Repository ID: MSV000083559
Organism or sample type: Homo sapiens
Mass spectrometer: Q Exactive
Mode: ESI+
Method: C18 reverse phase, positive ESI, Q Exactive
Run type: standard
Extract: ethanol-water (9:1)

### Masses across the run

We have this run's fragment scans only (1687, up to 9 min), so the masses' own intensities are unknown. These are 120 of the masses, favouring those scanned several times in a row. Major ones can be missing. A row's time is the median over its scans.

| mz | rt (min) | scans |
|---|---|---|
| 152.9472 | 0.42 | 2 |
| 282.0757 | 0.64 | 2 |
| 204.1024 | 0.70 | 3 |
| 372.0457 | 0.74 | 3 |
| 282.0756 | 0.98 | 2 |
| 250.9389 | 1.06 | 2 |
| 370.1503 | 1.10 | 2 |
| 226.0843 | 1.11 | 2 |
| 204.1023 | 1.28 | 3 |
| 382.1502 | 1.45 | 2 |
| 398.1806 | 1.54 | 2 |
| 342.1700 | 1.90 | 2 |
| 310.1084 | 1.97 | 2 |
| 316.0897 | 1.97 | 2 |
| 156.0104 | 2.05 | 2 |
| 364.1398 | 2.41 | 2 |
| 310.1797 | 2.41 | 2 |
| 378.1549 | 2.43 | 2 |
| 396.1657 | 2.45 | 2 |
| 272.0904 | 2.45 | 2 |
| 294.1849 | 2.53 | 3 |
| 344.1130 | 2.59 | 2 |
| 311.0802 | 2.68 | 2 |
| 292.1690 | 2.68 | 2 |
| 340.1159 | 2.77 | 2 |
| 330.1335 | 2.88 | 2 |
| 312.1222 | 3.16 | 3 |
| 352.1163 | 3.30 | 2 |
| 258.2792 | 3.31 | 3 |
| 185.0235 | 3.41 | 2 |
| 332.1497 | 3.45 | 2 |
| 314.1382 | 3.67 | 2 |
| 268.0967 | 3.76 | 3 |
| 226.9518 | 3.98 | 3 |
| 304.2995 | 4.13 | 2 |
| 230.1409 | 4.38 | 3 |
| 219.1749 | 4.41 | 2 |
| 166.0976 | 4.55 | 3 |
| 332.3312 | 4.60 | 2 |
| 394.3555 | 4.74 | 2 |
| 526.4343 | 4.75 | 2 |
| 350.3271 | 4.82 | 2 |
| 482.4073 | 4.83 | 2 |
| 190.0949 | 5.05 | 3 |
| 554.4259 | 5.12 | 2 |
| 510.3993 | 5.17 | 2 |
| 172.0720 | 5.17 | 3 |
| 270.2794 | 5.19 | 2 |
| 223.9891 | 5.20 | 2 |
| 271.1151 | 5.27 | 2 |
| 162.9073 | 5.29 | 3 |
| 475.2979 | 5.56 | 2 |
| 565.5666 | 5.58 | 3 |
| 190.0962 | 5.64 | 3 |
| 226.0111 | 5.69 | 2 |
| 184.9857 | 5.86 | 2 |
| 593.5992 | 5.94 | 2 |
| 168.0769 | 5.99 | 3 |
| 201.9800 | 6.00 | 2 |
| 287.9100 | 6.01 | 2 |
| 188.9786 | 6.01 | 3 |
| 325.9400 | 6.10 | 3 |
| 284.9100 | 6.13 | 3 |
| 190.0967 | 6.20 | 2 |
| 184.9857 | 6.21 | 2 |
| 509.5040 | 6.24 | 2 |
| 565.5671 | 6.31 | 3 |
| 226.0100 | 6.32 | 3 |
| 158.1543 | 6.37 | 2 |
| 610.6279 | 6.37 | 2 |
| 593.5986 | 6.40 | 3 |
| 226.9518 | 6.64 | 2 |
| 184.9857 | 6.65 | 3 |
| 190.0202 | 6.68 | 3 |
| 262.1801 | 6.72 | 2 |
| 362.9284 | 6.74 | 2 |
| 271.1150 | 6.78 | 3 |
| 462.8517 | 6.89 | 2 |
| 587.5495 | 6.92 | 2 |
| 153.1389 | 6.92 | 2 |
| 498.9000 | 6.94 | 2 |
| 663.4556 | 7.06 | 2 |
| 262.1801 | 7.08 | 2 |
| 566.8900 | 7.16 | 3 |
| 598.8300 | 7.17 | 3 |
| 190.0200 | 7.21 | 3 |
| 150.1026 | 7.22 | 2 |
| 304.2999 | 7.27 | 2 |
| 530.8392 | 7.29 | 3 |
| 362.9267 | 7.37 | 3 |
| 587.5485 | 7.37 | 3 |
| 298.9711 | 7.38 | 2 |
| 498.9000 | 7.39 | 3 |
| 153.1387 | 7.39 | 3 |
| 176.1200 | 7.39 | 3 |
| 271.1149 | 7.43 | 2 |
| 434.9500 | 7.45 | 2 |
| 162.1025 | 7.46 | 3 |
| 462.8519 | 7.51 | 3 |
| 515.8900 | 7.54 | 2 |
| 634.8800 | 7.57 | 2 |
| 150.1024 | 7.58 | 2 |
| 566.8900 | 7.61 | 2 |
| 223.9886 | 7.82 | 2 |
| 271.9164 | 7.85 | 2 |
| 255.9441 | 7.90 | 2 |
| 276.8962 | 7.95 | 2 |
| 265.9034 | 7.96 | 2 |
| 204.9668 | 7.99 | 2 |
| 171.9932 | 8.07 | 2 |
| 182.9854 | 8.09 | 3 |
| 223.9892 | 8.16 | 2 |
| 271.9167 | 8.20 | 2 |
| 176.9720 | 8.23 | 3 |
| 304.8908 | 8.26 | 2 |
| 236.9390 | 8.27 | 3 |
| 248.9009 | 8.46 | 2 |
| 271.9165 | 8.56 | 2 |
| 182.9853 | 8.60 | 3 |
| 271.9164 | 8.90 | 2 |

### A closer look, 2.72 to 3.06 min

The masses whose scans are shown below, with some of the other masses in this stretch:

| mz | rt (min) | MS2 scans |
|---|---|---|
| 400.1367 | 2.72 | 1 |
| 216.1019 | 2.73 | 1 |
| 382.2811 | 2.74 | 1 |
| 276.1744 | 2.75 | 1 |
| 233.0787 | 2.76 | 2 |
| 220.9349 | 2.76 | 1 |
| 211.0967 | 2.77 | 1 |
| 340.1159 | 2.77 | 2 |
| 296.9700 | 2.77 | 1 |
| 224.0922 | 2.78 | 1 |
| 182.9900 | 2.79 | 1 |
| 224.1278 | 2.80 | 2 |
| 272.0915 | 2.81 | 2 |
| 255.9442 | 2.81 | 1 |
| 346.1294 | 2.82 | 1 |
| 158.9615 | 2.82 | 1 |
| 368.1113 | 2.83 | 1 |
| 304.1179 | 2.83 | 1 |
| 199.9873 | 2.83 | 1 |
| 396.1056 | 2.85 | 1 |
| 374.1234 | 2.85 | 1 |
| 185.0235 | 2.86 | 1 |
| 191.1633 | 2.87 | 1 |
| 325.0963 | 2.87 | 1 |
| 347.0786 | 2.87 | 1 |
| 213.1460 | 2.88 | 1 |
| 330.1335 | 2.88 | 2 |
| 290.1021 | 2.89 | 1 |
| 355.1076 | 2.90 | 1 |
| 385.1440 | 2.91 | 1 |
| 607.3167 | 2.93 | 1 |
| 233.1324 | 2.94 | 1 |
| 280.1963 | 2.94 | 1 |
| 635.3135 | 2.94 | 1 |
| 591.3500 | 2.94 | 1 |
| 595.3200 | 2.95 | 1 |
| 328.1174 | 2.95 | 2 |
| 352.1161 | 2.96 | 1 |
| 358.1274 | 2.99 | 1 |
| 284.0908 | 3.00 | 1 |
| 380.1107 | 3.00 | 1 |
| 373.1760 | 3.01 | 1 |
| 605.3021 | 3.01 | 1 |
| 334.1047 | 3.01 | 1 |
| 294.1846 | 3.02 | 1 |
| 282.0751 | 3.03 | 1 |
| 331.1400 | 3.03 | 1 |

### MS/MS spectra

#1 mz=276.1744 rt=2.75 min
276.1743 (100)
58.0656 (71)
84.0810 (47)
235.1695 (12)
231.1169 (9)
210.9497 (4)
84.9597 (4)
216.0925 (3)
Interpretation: Tentatively cyclobenzaprine, CN(C)CCC=C1c2ccccc2C=Cc2ccccc21 (C20H21N, [M+H]+). Likely class: Dibenzocycloheptenes.
Structure candidates, most likely first: 0.54 cyclobenzaprine, CN(C)CCC=C1c2ccccc2C=Cc2ccccc21 as [M+H]+ | 0.12 E-10-Hydroxyamitriptyline, CN(C)CCC=C1c2ccccc2CC(O)c2ccccc21 as [M+H-H2O]+ | 0.34 other
Peak formulas, by exact mass: 58.0656 = C3H8N+ | 84.0810 = C5H10N+ (C15H12 lost) | 231.1169 = C18H15+ (C2H7N lost) | 276.1743 = C20H22N+ precursor

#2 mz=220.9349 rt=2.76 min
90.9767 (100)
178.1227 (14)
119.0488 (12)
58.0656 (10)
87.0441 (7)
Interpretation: No formula scored well. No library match.

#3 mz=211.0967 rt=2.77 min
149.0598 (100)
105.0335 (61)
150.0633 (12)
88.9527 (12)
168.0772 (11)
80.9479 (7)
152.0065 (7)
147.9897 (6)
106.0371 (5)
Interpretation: [M+H]+ of C11H14O4; a weak lead is 2-(2-Hydroxyethoxy)ethyl benzoate, O=C(OCCOCCO)c1ccccc1 or something close to it. Likely class: Benzene and substituted derivatives.
Structure candidates for C11H14O4 [M+H]+, most likely first: 0.43 2-(2-Hydroxyethoxy)ethyl benzoate, O=C(OCCOCCO)c1ccccc1 | 0.57 other
Peak formulas, by exact mass: 105.0335 = C7H5O+ (C4H10O3 lost) | 149.0598 = C9H9O2+ (C2H6O2 lost) | 168.0772 = C9H12O3+•

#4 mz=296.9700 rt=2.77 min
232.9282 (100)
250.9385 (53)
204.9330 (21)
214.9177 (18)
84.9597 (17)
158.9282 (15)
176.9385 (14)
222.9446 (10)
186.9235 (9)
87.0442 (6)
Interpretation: Reads as inorganic or metal-containing ion.

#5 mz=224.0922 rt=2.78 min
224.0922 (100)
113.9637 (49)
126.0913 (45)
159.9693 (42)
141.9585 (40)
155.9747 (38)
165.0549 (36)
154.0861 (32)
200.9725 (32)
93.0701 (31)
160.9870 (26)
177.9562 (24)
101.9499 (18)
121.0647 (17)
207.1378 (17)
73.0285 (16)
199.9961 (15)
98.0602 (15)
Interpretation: Tentative composition C11H14NO4+. This spectrum alone may not be enough to confirm it.

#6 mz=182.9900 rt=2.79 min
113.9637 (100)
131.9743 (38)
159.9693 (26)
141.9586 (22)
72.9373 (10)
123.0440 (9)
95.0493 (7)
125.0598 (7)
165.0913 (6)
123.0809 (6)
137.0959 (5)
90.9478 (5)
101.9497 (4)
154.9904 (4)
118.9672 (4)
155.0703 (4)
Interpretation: Reads as inorganic or metal-containing ion. A better scan would help confirm this.

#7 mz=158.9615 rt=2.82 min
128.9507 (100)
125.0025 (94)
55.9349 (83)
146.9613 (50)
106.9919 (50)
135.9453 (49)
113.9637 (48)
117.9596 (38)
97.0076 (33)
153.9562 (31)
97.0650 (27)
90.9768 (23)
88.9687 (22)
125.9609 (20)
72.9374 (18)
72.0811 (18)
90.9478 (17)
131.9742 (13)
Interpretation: Reads as salt cluster ion.

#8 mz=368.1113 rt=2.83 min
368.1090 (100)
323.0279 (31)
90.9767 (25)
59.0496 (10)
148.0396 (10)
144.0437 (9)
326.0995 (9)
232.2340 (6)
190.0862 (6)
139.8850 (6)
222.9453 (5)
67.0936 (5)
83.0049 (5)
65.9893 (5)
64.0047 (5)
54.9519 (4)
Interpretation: The ion is C18H19NNaO6+. This ion alone may not settle the call.

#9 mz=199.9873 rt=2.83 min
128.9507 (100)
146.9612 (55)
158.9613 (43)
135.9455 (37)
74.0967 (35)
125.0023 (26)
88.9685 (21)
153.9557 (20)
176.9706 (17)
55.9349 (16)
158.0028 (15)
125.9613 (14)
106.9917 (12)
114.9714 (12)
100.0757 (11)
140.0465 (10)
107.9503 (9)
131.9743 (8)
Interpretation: Reads as inorganic or metal-containing ion.

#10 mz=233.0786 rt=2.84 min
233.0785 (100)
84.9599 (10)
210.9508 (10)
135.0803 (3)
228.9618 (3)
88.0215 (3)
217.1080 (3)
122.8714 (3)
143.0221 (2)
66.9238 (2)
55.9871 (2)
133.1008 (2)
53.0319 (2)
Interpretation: The ion is C11H14NaO4+. This ion alone may not settle the call.

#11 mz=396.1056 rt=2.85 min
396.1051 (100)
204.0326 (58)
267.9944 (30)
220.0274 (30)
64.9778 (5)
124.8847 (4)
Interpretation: Tentative composition C19H19NNaO7+. This ion alone may not settle the call.

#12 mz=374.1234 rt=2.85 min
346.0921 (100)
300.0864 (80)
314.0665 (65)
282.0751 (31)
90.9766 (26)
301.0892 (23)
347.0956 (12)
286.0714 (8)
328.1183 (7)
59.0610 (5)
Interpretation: Likely formula C19H19NO7 ([M+H]+, ion C19H20NO7+).
Peak formulas, by exact mass: 282.0751 = C16H12NO4+ (C3H8O3 lost) | 286.0714 = C15H12NO5+ (C4H8O2 lost) | 300.0864 = C16H14NO5+ (C3H6O2 lost) | 314.0665 = C16H12NO6+ (C3H8O lost) | 328.1183 = C18H18NO5+ (CH2O2 lost) | 346.0921 = C17H16NO7+ (C2H4 lost)

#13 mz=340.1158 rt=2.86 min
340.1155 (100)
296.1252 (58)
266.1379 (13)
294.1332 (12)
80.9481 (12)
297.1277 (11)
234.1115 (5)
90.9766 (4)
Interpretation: Tentative composition C17H19NNaO5+.
Peak formulas, by exact mass: 296.1252 = C16H19NNaO3+ (CO2 lost) | 340.1155 = C17H19NNaO5+ precursor

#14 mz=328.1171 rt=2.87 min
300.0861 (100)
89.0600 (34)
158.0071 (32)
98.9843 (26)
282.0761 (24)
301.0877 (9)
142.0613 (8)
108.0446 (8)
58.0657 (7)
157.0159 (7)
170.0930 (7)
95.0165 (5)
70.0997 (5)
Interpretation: Tentative composition C18H18NO5+.
Peak formulas, by exact mass: 58.0657 = C3H8N+ | 108.0446 = C6H6NO+ | 282.0761 = C16H12NO4+ (C2H6O lost) | 300.0861 = C16H14NO5+ (C2H4 lost)

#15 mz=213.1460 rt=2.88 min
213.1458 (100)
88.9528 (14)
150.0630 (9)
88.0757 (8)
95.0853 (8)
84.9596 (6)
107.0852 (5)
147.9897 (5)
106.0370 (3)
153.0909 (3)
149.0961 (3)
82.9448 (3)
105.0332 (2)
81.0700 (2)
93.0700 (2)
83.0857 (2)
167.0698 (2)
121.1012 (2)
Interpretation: Tentative composition C10H22NaO3+. This ion alone may not settle the call.

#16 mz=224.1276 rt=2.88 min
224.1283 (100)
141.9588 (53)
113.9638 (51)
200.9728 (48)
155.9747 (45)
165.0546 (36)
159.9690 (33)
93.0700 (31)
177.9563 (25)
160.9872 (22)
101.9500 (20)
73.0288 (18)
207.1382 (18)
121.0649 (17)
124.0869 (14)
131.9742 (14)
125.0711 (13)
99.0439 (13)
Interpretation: The ion is C12H18NO3+. A better scan would help confirm this. Much of the strong signal is not assigned to this ion.

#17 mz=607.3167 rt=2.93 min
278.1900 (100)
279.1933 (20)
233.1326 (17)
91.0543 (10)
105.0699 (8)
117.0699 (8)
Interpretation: Low-mass fragments fit 117.0699 C9H9+, 105.0699 C8H9+, 91.0543 C7H7+. No formula scored well. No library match.

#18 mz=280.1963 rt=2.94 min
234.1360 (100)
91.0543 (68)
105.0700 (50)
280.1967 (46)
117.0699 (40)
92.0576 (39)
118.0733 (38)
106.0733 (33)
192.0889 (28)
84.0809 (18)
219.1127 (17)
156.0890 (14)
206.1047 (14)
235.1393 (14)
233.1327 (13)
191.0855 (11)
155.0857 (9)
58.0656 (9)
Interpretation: Low-mass fragments fit 58.0656 C3H8N+. No formula scored well. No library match.

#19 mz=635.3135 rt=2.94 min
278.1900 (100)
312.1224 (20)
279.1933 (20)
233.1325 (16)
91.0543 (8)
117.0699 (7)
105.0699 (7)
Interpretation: Low-mass fragments fit 117.0699 C9H9+, 105.0699 C8H9+, 91.0543 C7H7+. No formula scored well. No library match.

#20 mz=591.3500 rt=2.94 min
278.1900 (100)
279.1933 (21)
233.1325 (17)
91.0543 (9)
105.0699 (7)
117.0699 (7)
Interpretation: Low-mass fragments fit 117.0699 C9H9+, 105.0699 C8H9+, 91.0543 C7H7+. No formula scored well. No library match.

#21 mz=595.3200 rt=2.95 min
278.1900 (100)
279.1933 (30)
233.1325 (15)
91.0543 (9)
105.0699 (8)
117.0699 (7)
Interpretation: Low-mass fragments fit 117.0699 C9H9+, 105.0699 C8H9+, 91.0543 C7H7+. No formula scored well. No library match.

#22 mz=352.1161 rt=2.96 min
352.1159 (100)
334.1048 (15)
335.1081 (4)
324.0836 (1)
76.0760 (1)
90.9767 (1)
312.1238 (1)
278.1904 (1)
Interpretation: Likely formula C18H19NO5 ([M+Na]+, ion C18H19NNaO5+).
Peak formulas, by exact mass: 76.0760 = C3H10NO+ | 312.1238 = C18H18NO4+ (HNaO lost) | 324.0836 = C16H15NNaO5+ (C2H4 lost) | 334.1048 = C18H17NNaO4+ (H2O lost) | 352.1159 = C18H19NNaO5+ precursor

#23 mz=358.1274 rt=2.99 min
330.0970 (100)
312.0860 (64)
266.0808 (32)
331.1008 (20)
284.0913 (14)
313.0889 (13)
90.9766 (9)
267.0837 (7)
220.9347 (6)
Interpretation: Likely formula C19H19NO6 ([M+H]+, ion C19H20NO6+).
Structure candidates for C19H19NO6 [M+H]+, most likely first: 0.10 CCOC(=O)c1cn2c(cc1=O)-c1cc3c(cc1CC2)OCC(O)CO3 | 0.90 other
Peak formulas, by exact mass: 266.0808 = C16H12NO3+ (C3H8O3 lost) | 284.0913 = C16H14NO4+ (C3H6O2 lost) | 312.0860 = C17H14NO5+ (C2H6O lost) | 330.0970 = C17H16NO6+ (C2H4 lost)

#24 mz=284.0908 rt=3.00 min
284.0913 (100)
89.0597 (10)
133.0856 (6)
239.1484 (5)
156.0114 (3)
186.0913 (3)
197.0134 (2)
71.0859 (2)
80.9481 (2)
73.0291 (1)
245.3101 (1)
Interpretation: Low-mass fragments fit 89.0597 C4H9O2+, 73.0291 C3H5O2+, 71.0859 C5H11+. No formula scored well. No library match.

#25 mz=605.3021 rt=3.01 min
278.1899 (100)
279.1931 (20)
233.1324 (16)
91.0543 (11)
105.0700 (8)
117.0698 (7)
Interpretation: Low-mass fragments fit 117.0698 C9H9+, 105.0700 C8H9+, 91.0543 C7H7+. No formula scored well. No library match.

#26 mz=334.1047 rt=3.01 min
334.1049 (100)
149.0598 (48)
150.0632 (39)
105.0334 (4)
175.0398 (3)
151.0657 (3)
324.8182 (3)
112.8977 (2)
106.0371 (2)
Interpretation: Likely formula C18H17NO4 ([M+Na]+, ion C18H17NNaO4+). This ion alone may not settle the call.
Peak formulas, by exact mass: 105.0334 = C7H5O+ | 149.0598 = C9H9O2+ (C9H8NNaO2 lost) | 175.0398 = C10H7O3+ (C8H10NNaO lost) | 334.1049 = C18H17NNaO4+ precursor

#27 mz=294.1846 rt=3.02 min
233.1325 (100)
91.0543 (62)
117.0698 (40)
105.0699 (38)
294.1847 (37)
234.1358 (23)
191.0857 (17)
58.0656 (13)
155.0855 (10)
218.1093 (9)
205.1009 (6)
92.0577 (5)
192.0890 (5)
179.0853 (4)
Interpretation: [M+H]+ of C20H23NO, probably Amitriptylinoxide, C[N+](C)([O-])CCC=C1c2ccccc2CCc2ccccc21. Likely class: Dibenzocycloheptenes.
Structure candidates for C20H23NO [M+H]+, most likely first: 0.83 Amitriptylinoxide, C[N+](C)([O-])CCC=C1c2ccccc2CCc2ccccc21 | 0.17 other
Peak formulas, by exact mass: 58.0656 = C3H8N+ dimethyliminium | 91.0543 = C7H7+ benzyl/tropylium | 105.0699 = C8H9+ (C12H15NO lost) | 117.0698 = C9H9+ (C11H15NO lost) | 155.0855 = C12H11+ (C8H13NO lost) | 179.0853 = C14H11+ (C6H13NO lost) | 191.0857 = C15H11+ (C5H13NO lost) | 205.1009 = C16H13+ (piece *C=C1c2ccccc2CCc2ccccc21) | 233.1325 = C18H17+ (piece *CCC=C1c2ccccc2CCc2ccccc21) | 294.1847 = C20H24NO+ precursor

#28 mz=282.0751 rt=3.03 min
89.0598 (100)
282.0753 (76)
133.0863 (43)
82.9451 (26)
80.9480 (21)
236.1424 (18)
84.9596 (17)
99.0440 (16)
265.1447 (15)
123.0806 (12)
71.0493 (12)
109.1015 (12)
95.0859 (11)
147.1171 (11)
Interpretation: Low-mass fragments fit 95.0859 C7H11+, 89.0598 C4H9O2+. No formula scored well. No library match.

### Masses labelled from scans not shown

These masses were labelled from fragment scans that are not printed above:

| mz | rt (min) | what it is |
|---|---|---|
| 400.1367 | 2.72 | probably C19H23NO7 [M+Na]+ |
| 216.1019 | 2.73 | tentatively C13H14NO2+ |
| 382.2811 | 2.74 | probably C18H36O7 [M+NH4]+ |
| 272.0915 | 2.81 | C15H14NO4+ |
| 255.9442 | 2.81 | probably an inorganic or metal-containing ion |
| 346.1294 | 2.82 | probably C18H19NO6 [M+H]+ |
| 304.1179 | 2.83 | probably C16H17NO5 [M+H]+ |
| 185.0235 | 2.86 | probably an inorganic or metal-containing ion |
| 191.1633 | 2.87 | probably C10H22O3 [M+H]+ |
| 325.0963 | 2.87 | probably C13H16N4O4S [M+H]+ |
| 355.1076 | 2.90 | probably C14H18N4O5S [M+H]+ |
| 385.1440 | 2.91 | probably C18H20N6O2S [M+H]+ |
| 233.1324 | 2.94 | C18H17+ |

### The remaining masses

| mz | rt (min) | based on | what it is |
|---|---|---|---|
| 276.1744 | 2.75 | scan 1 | tentatively cyclobenzaprine, C20H21N [M+H]+ |
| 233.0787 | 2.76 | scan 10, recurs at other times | probably C11H14NaO4+ (perhaps background, or a peak's tail) |
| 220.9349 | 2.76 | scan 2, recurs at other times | unknown (perhaps background, or a peak's tail) |
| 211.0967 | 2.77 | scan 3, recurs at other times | tentatively 2-(2-Hydroxyethoxy)ethyl benzoate or an isomer, C11H14O4 [M+H]+, usually a lab contaminant (perhaps background, or a peak's tail) |
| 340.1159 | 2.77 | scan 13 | tentatively C17H19NNaO5+ |
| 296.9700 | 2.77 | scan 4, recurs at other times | probably an inorganic or metal-containing ion (perhaps background, or a peak's tail) |
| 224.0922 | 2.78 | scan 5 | tentatively C11H14NO4+ |
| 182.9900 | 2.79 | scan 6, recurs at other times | probably an inorganic or metal-containing ion (perhaps background, or a peak's tail) |
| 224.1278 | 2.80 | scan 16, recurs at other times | probably C12H18NO3+ (the spectrum may be mixed) (perhaps background, or a peak's tail) |
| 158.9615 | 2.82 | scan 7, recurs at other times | probably a salt cluster ion (perhaps background, or a peak's tail) |
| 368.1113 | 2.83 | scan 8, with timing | probably [M+Na]+ of the molecule that gives 346.1294 (C18H19NO6) |
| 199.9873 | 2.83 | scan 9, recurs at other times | probably an inorganic or metal-containing ion (perhaps background, or a peak's tail) |
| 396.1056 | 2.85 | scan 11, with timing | probably [M+Na]+ of the molecule that gives 374.1234 (C19H19NO7) |
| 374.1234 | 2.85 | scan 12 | probably C19H19NO7 [M+H]+ |
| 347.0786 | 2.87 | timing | probably [M+Na]+ of the molecule that gives 325.0963 (C13H16N4O4S) |
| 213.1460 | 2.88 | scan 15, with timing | probably [M+Na]+ of the molecule that gives 191.1633 (C10H22O3) |
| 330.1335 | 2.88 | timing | probably [M+H]+ of the molecule that gives 352.1161 (C18H19NO5) |
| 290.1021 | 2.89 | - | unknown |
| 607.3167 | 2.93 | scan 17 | unknown |
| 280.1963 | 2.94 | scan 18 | unknown |
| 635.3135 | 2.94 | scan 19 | unknown |
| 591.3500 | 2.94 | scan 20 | unknown |
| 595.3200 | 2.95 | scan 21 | unknown |
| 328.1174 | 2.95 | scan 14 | tentatively C18H18NO5+ |
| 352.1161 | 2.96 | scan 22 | probably C18H19NO5 [M+Na]+ |
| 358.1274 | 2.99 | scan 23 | probably C19H19NO6 [M+H]+ |
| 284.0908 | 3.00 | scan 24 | unknown |
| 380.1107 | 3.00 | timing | probably [M+Na]+ of the molecule that gives 358.1274 (C19H19NO6) |
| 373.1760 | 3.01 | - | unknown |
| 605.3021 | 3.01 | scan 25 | unknown |
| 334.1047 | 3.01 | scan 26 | probably C18H17NO4 [M+Na]+ |
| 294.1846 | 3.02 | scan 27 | likely Amitriptylinoxide, C20H23NO [M+H]+ |
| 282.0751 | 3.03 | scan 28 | unknown |
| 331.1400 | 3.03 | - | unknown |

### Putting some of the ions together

- At 2.82 min, 2 masses probably come from one molecule, C18H19NO6: 346.1294 [M+H]+ and 368.1113 [M+Na]+.
- At 2.85 min, 2 masses probably come from one molecule, C19H19NO7: 374.1234 [M+H]+ and 396.1056 [M+Na]+.
- At 2.87 min, 2 masses probably come from one molecule, C10H22O3: 191.1633 [M+H]+ and 213.1460 [M+Na]+.
- At 2.87 min, 2 masses probably come from one molecule, C13H16N4O4S: 325.0963 [M+H]+ and 347.0786 [M+Na]+.
- At 2.96 min, 2 masses probably come from one molecule, C18H19NO5: 352.1161 [M+Na]+ and 330.1335 [M+H]+.
- At 2.99 min, 2 masses probably come from one molecule, C19H19NO6: 358.1274 [M+H]+ and 380.1107 [M+Na]+.